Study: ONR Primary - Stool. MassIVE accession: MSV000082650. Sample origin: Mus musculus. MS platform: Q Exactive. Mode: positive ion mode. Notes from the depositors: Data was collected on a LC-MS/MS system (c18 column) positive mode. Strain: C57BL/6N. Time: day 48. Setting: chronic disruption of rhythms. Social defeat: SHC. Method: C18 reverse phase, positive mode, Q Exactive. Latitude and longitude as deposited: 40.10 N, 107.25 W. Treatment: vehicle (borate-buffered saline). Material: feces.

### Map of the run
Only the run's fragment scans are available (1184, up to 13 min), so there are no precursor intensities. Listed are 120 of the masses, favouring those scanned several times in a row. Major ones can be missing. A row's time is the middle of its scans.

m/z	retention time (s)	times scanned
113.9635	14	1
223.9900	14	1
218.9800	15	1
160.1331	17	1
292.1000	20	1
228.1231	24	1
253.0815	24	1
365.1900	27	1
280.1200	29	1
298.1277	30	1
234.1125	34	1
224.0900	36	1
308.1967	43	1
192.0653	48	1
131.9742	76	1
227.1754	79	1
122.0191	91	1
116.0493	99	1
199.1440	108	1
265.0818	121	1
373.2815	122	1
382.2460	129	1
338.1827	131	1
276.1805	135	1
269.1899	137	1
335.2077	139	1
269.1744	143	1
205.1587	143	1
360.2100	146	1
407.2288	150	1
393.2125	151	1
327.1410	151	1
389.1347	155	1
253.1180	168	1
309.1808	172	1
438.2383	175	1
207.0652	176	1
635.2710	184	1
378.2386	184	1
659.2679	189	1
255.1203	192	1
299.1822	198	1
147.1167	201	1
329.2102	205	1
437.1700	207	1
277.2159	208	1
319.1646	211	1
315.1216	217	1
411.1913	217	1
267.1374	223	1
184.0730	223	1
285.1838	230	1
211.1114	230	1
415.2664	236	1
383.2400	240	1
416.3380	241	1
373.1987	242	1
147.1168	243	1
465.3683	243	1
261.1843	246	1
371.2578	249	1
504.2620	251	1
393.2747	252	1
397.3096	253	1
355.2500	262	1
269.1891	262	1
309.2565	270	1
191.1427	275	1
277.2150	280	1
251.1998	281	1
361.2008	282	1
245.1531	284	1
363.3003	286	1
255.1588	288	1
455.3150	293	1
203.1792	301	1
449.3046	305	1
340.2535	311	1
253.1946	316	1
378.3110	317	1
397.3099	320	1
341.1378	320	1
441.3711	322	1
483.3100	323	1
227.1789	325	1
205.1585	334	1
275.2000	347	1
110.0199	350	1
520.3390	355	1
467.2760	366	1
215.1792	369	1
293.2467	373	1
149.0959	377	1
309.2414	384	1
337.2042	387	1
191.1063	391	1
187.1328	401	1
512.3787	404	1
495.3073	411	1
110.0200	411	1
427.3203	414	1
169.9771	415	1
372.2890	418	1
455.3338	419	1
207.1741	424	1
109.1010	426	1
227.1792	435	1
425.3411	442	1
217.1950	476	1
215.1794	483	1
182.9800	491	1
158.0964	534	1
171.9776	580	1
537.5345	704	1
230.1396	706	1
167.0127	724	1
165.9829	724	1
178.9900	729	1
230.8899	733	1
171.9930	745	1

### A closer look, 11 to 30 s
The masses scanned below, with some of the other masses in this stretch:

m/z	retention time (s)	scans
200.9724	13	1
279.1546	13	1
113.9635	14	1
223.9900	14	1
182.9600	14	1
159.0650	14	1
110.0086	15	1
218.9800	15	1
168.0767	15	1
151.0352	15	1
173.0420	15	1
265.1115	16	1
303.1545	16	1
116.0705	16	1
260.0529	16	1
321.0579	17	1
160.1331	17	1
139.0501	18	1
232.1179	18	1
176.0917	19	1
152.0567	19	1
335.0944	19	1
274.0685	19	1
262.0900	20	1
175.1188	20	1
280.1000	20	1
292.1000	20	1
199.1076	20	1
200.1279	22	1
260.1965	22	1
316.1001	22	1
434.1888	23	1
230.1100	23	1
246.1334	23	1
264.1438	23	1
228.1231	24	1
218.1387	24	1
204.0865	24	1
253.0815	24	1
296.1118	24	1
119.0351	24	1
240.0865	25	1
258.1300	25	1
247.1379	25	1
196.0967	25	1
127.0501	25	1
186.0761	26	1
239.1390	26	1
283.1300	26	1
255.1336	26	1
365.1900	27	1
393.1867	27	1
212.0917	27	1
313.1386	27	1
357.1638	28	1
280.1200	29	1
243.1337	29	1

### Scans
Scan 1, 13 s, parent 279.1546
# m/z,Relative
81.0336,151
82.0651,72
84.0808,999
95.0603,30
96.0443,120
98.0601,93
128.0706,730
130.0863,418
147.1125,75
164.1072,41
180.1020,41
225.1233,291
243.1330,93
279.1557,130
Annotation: Level 3: related to the [M+H]+ ion of fructosyl-lysine, NC(CCCCNCC(=O)C(O)C(O)C(O)CO)C(=O)O, with -CH2O (-30.0106 Da). Likely C11H22N2O6, observed as [M+H]+. The scaffold is a hypothesis.
Fragment ions: 81.0336: C5H5O+ | 82.0651: C5H8N+ | 84.0808: C5H10N+ | 96.0443: C5H6NO+ | 98.0601: C5H8NO+ | 128.0706: C6H10NO2+ | 130.0863: C6H12NO2+ | 147.1125: C6H15N2O2+ | 164.1072: C10H14NO+ | 180.1020: C10H14NO2+ | 225.1233: C11H17N2O3+ | 243.1330: C11H19N2O4+ | 279.1557: C11H23N2O6+ precursor

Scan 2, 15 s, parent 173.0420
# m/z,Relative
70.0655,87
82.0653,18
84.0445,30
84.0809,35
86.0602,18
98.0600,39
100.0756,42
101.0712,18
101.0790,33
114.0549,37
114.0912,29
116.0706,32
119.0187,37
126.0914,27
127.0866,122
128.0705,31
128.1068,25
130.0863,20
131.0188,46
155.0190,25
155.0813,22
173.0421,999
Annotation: No formula scored well. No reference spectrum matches.

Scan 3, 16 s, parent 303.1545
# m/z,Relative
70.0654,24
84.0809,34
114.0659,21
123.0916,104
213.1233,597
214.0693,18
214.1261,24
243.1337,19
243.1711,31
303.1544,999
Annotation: Best ion formula, uncertain: C13H23N2O6+. A better scan would help confirm this. Estimated probability 0.72.
Fragment ions: 70.0654: C4H8N+ | 84.0809: C5H10N+ | 123.0916: C7H11N2+ | 213.1233: C10H17N2O3+ | 303.1544: C13H23N2O6+ precursor
Candidates for C13H22N2O6 [M+H]+, with the chance of each: Palythinol, COC1=C(NC(C)CO)CC(O)(CO)CC1=NCC(=O)O 10% | COC1=C(NCCO)CC(O)(CO)CC1=[N+](C)CC(=O)[O-] 4% | other 86%

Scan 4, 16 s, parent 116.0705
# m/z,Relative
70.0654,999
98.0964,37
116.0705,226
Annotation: Ion formula C5H10NO2+; adduct and structure open. Estimated probability 1.00. Class: Carboxylic acids and derivatives. May be an in-source fragment.
Fragment ions: 70.0654: C4H8N+ | 116.0705: C5H10NO2+ precursor

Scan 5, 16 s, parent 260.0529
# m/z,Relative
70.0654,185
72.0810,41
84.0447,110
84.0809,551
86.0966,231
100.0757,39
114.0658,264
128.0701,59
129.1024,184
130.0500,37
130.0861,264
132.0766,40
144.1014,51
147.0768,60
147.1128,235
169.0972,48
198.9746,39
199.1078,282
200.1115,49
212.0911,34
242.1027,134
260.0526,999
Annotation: Best ion formula, uncertain: C6H15NO8P+. The call may need more than this one scan. Estimated probability 0.77.
Fragment ions: 70.0654: C4H8N+ | 72.0810: C4H10N+ | 84.0447: C4H6NO+ | 84.0809: C5H10N+ | 86.0966: C5H12N+ | 100.0757: C5H10NO+ | 128.0701: C6H10NO2+ | 130.0500: C5H8NO3+ | 130.0861: C6H12NO2+ | 260.0526: C6H15NO8P+ precursor
Candidates for C6H14NO8P [M+H]+, with the chance of each: glycero-3-phosphoserine, NC(COP(=O)(O)OCC(O)CO)C(=O)O 52% | NC(COP(=O)(O)OC(CO)CO)C(=O)O 3% | other 45%

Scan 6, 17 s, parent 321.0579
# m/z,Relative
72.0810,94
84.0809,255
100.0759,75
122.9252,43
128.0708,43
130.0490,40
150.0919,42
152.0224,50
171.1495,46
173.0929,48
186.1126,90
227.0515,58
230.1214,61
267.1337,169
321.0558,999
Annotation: Likely inorganic or metal-containing ion. A better scan would help confirm this. Estimated probability 0.78.

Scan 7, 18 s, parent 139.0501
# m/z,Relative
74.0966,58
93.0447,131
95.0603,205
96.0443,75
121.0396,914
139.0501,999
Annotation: Level 2: Urocanic acid | C6H6N2O2 | [M+H]+ | O=C(O)C=Cc1c[nH]cn1.
Fragment ions: 93.0447: C5H5N2+ | 95.0603: C5H7N2+ | 121.0396: C6H5N2O+ | 139.0501: C6H7N2O2+ precursor

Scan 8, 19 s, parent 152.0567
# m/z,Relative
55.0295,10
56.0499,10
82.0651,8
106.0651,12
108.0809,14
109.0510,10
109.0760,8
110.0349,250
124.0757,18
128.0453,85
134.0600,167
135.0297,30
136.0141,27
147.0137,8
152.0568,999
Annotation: Ion formula C5H6N5O+; adduct and structure open. Estimated probability 1.00.
Fragment ions: 110.0349: C4H4N3O+ | 135.0297: C5H3N4O+ | 152.0568: C5H6N5O+ precursor

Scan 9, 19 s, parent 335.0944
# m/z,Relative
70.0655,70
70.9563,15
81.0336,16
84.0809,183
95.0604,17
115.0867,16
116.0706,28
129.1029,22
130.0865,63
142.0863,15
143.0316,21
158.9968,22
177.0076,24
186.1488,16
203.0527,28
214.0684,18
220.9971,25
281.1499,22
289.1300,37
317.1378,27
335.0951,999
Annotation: Losses from the precursor: C5H8O4 to 203.0527. Low-mass fragments fit 142.0863 C7H12NO2+, 130.0865 C6H12NO2+, 129.1029 C6H13N2O+, 116.0706 C5H10NO2+, 115.0867 C5H11N2O+, 95.0604 C5H7N2+, 84.0809 C5H10N+, 81.0336 C5H5O+, 70.0655 C4H8N+. Often a marker: 84.0809 (lysine or pipecolate immonium), 70.0655 (proline immonium); isomers are possible. No formula scored well. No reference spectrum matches.

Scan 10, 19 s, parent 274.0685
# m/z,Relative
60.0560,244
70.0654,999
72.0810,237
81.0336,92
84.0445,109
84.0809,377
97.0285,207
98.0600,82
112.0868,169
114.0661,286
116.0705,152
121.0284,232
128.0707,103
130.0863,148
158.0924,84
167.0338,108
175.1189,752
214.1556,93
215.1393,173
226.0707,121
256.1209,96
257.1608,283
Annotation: Low-mass fragments fit 158.0924 C6H12N3O2+, 130.0863 C6H12NO2+, 128.0707 C6H10NO2+, 116.0705 C5H10NO2+, 114.0661 C4H8N3O+, 112.0868 C5H10N3+, 98.0600 C5H8NO+, 97.0285 C5H5O2+, 84.0809 C5H10N+, 84.0445 C4H6NO+, 81.0336 C5H5O+, 72.0810 C4H10N+, 70.0654 C4H8N+. Often a marker: 84.0809 (lysine or pipecolate immonium), 70.0654 (proline immonium); isomers are possible. No formula scored well. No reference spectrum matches.

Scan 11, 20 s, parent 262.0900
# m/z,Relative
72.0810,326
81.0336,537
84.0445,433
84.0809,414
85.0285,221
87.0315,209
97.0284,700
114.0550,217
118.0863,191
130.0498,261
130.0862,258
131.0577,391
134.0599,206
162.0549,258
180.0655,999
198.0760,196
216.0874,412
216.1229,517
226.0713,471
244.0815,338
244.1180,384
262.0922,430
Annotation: Ion formula C8H17NNaO7+; adduct and structure open. Another ion of the same compound would help confirm this. Estimated probability 0.93.
Fragment ions: 72.0810: C4H10N+ | 81.0336: C5H5O+ | 84.0445: C4H6NO+ | 84.0809: C5H10N+ | 85.0285: C4H5O2+ | 97.0284: C5H5O2+ | 114.0550: C5H8NO2+ | 118.0863: C5H12NO2+ | 130.0498: C5H8NO3+ | 130.0862: C6H12NO2+ | 134.0599: C8H8NO+ | 262.0922: C8H17NNaO7+ precursor

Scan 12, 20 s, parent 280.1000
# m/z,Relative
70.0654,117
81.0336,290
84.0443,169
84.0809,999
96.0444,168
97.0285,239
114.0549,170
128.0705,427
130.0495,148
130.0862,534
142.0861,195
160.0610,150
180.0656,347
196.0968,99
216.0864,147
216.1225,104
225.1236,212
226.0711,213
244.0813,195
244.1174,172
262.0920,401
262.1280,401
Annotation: Candidate ion formulas, none certain: C14H18NO3S+ 0.79. The first would be C14H17NO3S as [M+H]+. Assuming C14H18NO3S+: assigned product ions: 196.0968 C10H14NO3+, 180.0656 C9H10NO3+, 142.0861 C7H12NO2+, 130.0862 C6H12NO2+, 130.0495 C5H8NO3+, 128.0705 C6H10NO2+, 114.0549 C5H8NO2+, 97.0285 C5H5O2+, 96.0444 C5H6NO+, 84.0809 C5H10N+, 84.0443 C4H6NO+, 81.0336 C5H5O+, 70.0654 C4H8N+. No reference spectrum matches.

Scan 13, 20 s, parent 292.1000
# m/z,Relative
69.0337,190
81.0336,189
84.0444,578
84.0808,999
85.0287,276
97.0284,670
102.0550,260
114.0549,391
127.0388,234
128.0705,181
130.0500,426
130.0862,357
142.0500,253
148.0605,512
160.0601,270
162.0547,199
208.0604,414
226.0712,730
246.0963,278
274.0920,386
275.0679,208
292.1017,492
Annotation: Best ion formula, uncertain: C11H18NO8+. Estimated probability 0.80.
Fragment ions: 69.0337: C4H5O+ | 81.0336: C5H5O+ | 84.0444: C4H6NO+ | 84.0808: C5H10N+ | 85.0287: C4H5O2+ | 97.0284: C5H5O2+ | 102.0550: C4H8NO2+ | 114.0549: C5H8NO2+ | 127.0388: C6H7O3+ | 128.0705: C6H10NO2+ | 130.0500: C5H8NO3+ | 130.0862: C6H12NO2+ | 142.0500: C6H8NO3+ | 148.0605: C5H10NO4+ | 160.0601: C6H10NO4+ | 162.0547: C9H8NO2+ | 208.0604: C10H10NO4+ | 226.0712: C10H12NO5+ | 246.0963: C10H16NO6+ | 274.0920: C11H16NO7+ | 292.1017: C11H18NO8+ precursor

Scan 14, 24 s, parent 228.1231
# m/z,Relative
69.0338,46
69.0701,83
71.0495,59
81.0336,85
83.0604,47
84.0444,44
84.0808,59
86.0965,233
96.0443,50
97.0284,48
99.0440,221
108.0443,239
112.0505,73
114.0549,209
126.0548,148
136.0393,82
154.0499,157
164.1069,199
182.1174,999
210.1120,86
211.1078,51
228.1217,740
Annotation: Ion formula C11H18NO4+; adduct and structure open. Estimated probability 1.00.
Fragment ions: 69.0338: C4H5O+ | 69.0701: C5H9+ | 71.0495: C4H7O+ | 81.0336: C5H5O+ | 84.0444: C4H6NO+ | 84.0808: C5H10N+ | 86.0965: C5H12N+ | 96.0443: C5H6NO+ | 97.0284: C5H5O2+ | 99.0440: C5H7O2+ | 108.0443: C6H6NO+ | 114.0549: C5H8NO2+ | 126.0548: C6H8NO2+ | 154.0499: C7H8NO3+ | 164.1069: C10H14NO+ | 182.1174: C10H16NO2+ | 210.1120: C11H16NO3+ | 228.1217: C11H18NO4+ precursor

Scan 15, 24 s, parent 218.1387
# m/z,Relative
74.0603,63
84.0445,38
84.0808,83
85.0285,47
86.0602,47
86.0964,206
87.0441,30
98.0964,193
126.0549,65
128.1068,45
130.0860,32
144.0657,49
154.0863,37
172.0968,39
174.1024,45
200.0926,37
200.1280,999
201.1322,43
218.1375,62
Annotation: Ion formula C10H20NO4+; adduct and structure open. Estimated probability 1.00.
Fragment ions: 74.0603: C3H8NO+ | 84.0808: C5H10N+ | 85.0285: C4H5O2+ | 86.0602: C4H8NO+ | 86.0964: C5H12N+ | 98.0964: C6H12N+ | 128.1068: C7H14NO+ | 144.0657: C6H10NO3+ | 200.1280: C10H18NO3+ | 218.1375: C10H20NO4+ precursor

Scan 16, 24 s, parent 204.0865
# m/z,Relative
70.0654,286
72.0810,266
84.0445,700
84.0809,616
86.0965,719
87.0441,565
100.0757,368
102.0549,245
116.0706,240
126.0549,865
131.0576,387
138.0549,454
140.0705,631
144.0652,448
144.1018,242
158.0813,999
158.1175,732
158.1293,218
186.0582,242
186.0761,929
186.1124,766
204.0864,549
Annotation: Ion formula C8H14NO5+; adduct and structure open. Estimated probability 1.00.
Fragment ions: 70.0654: C4H8N+ | 72.0810: C4H10N+ | 84.0445: C4H6NO+ | 84.0809: C5H10N+ | 86.0965: C5H12N+ | 87.0441: C4H7O2+ | 100.0757: C5H10NO+ | 102.0549: C4H8NO2+ | 116.0706: C5H10NO2+ | 126.0549: C6H8NO2+ | 138.0549: C7H8NO2+ | 140.0705: C7H10NO2+ | 144.0652: C6H10NO3+ | 158.0813: C7H12NO3+ | 186.0761: C8H12NO4+ | 204.0864: C8H14NO5+ precursor

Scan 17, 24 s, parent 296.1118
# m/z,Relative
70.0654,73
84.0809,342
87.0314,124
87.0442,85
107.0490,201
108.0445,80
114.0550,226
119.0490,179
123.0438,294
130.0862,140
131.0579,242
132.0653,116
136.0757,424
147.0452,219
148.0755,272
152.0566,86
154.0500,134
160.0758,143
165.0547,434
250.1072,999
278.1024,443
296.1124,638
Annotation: Ion formula C14H18NO6+; adduct and structure open. Estimated probability 0.99.
Fragment ions: 70.0654: C4H8N+ | 84.0809: C5H10N+ | 87.0442: C4H7O2+ | 107.0490: C7H7O+ | 108.0445: C6H6NO+ | 114.0550: C5H8NO2+ | 119.0490: C8H7O+ | 123.0438: C7H7O2+ | 130.0862: C6H12NO2+ | 132.0653: C5H10NO3+ | 136.0757: C8H10NO+ | 148.0755: C9H10NO+ | 154.0500: C7H8NO3+ | 160.0758: C10H10NO+ | 165.0547: C9H9O3+ | 250.1072: C13H16NO4+ | 278.1024: C14H16NO5+ | 296.1124: C14H18NO6+ precursor

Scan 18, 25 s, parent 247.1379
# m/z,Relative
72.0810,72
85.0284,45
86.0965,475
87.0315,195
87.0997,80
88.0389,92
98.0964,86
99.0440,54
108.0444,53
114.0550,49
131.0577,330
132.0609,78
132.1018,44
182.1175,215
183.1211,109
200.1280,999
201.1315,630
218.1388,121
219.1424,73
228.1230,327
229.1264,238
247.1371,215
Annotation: Losses from the precursor: H2O to 229.1264, CH2O2 + H2O to 183.1211. Low-mass fragments fit 99.0440 C5H7O2+, 88.0389 C3H6NO2+. No formula scored well. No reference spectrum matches.

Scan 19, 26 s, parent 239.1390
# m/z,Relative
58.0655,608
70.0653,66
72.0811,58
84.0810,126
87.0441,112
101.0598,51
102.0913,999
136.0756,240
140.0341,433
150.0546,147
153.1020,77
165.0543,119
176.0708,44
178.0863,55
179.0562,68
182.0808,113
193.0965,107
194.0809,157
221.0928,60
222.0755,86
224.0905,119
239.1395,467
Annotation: C12H19N2O3+; most likely C12H18N2O3 as [M+H]+. No structure assigned. A better scan would help confirm this. Estimated probability 0.84.
Fragment ions: 58.0655: C3H8N+ | 70.0653: C4H8N+ | 72.0811: C4H10N+ | 84.0810: C5H10N+ | 87.0441: C4H7O2+ | 101.0598: C5H9O2+ | 102.0913: C5H12NO+ | 136.0756: C8H10NO+ | 140.0341: C6H6NO3+ | 150.0546: C8H8NO2+ | 153.1020: C8H13N2O+ | 165.0543: C9H9O3+ | 176.0708: C10H10NO2+ | 178.0863: C10H12NO2+ | 182.0808: C9H12NO3+ | 193.0965: C10H13N2O2+ | 194.0809: C10H12NO3+ | 239.1395: C12H19N2O3+ precursor

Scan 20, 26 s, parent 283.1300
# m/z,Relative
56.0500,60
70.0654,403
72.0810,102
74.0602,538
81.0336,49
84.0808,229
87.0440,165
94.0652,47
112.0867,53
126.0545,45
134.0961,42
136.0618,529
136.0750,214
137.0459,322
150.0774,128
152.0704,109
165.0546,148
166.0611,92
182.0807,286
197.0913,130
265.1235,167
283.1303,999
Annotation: C13H19N2O5+; most likely C13H18N2O5 as [M+H]+. No structure assigned. Estimated probability 0.74.
Fragment ions: 56.0500: C3H6N+ | 70.0654: C4H8N+ | 72.0810: C4H10N+ | 74.0602: C3H8NO+ | 81.0336: C5H5O+ | 84.0808: C5H10N+ | 87.0440: C4H7O2+ | 94.0652: C6H8N+ | 126.0545: C6H8NO2+ | 134.0961: C9H12N+ | 136.0750: C8H10NO+ | 152.0704: C8H10NO2+ | 165.0546: C9H9O3+ | 182.0807: C9H12NO3+ | 197.0913: C9H13N2O3+ | 283.1303: C13H19N2O5+ precursor

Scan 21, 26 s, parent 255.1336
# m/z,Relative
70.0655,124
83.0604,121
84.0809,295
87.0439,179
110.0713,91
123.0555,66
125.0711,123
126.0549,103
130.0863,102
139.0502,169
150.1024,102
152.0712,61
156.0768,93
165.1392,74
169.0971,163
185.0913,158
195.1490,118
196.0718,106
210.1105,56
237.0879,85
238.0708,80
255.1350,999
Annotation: C12H19N2O4+; most likely C12H18N2O4 as [M+H]+. No structure assigned. Estimated probability 0.72.
Fragment ions: 70.0655: C4H8N+ | 83.0604: C4H7N2+ | 84.0809: C5H10N+ | 87.0439: C4H7O2+ | 123.0555: C6H7N2O+ | 125.0711: C6H9N2O+ | 126.0549: C6H8NO2+ | 130.0863: C6H12NO2+ | 139.0502: C6H7N2O2+ | 152.0712: C8H10NO2+ | 165.1392: C10H17N2+ | 169.0971: C8H13N2O2+ | 185.0913: C8H13N2O3+ | 255.1350: C12H19N2O4+ precursor
Candidates for C12H18N2O4 [M+H]+, with the chance of each: Pyridosine, Cc1cc(=O)c(O)cn1CCCCC(N)C(=O)O 14% | other 86%

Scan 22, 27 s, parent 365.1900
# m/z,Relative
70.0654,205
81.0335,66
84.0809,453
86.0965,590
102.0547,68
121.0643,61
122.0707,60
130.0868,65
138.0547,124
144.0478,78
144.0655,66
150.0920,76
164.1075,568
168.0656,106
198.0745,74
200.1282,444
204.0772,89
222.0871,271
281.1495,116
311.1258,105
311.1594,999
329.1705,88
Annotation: Best ion formula, uncertain: C15H29N2O8+. Estimated probability 0.50.
Fragment ions: 70.0654: C4H8N+ | 81.0335: C5H5O+ | 84.0809: C5H10N+ | 86.0965: C5H12N+ | 102.0547: C4H8NO2+ | 121.0643: C8H9O+ | 130.0868: C6H12NO2+ | 138.0547: C7H8NO2+ | 144.0655: C6H10NO3+ | 150.0920: C9H12NO+ | 164.1075: C10H14NO+ | 168.0656: C8H10NO3+ | 200.1282: C10H18NO3+ | 281.1495: C14H21N2O4+ | 311.1594: C15H23N2O5+ | 329.1705: C15H25N2O6+

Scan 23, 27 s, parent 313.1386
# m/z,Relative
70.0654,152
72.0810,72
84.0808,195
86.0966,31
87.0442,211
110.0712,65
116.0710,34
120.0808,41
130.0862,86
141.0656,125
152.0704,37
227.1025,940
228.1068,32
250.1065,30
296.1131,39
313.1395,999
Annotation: Best ion formula, uncertain: C14H21N2O6+. Estimated probability 0.64.
Fragment ions: 70.0654: C4H8N+ | 72.0810: C4H10N+ | 84.0808: C5H10N+ | 87.0442: C4H7O2+ | 120.0808: C8H10N+ | 130.0862: C6H12NO2+ | 141.0656: C6H9N2O2+ | 227.1025: C10H15N2O4+ | 296.1131: C14H18NO6+ | 313.1395: C14H21N2O6+ precursor

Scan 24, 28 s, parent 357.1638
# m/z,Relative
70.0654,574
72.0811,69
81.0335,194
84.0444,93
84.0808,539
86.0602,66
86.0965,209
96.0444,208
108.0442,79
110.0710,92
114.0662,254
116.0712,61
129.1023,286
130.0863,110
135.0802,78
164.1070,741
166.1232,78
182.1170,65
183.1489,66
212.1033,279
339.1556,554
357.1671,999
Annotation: Candidate ion formulas, none certain: C16H25N2O7+ 0.53. The first would be C16H24N2O7 as [M+H]+. Assuming C16H25N2O7+: fragment formulas: 339.1556 C16H23N2O6+, 183.1489 C10H19N2O+, 182.1170 C10H16NO2+, 166.1232 C10H16NO+, 164.1070 C10H14NO+, 135.0802 C9H11O+, 130.0863 C6H12NO2+, 129.1023 C6H13N2O+, 108.0442 C6H6NO+, 96.0444 C5H6NO+, 86.0965 C5H12N+, 86.0602 C4H8NO+, 84.0808 C5H10N+, 84.0444 C4H6NO+, 81.0335 C5H5O+, 72.0811 C4H10N+, 70.0654 C4H8N+. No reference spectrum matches.

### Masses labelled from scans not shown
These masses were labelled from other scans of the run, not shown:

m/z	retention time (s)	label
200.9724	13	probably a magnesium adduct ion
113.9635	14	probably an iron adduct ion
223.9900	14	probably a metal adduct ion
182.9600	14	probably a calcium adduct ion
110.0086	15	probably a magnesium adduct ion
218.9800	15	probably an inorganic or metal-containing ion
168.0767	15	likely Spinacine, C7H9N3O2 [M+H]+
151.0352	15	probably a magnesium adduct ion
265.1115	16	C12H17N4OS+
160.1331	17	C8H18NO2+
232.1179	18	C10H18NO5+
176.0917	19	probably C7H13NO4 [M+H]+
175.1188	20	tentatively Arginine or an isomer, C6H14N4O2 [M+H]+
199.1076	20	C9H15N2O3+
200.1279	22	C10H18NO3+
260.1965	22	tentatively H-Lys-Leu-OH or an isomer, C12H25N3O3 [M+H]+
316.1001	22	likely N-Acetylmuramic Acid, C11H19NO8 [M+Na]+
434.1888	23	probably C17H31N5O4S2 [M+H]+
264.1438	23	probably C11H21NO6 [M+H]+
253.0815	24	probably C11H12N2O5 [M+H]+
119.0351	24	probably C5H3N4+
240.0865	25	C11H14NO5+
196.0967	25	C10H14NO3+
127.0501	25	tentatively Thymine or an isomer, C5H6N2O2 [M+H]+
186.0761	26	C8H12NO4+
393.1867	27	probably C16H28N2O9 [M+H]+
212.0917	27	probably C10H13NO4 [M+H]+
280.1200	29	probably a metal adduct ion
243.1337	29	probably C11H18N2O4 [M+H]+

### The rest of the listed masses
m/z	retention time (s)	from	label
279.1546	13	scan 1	probably C11H22N2O6 [M+H]+
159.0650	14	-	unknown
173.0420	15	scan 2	unknown
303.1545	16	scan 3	tentatively C13H23N2O6+
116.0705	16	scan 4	C5H10NO2+
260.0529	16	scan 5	tentatively C6H15NO8P+
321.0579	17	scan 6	probably an inorganic or metal-containing ion
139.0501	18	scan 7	putatively Urocanic acid, C6H6N2O2 [M+H]+
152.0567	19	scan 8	C5H6N5O+
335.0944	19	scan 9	unknown
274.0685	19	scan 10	unknown
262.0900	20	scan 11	probably C8H17NNaO7+
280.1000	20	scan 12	unknown
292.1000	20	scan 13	tentatively C11H18NO8+
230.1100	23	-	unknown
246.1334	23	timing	probably [M+H-H2O]+ of the molecule that gives 264.1438 (C11H21NO6)
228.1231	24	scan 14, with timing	probably [M+H-2H2O]+ of the molecule that gives 264.1438 (C11H21NO6)
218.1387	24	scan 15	C10H20NO4+
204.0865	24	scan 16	C8H14NO5+
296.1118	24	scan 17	C14H18NO6+
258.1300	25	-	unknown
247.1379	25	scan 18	unknown
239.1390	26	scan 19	probably C12H18N2O3 [M+H]+
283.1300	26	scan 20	probably C13H18N2O5 [M+H]+
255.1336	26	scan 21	probably C12H18N2O4 [M+H]+
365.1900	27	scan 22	tentatively C15H29N2O8+
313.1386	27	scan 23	tentatively C14H21N2O6+
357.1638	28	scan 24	unknown

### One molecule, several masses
- At 23 s, 3 masses probably come from one molecule, C11H21NO6: 264.1438 [M+H]+, 246.1334 [M+H-H2O]+ and 228.1231 [M+H-2H2O]+.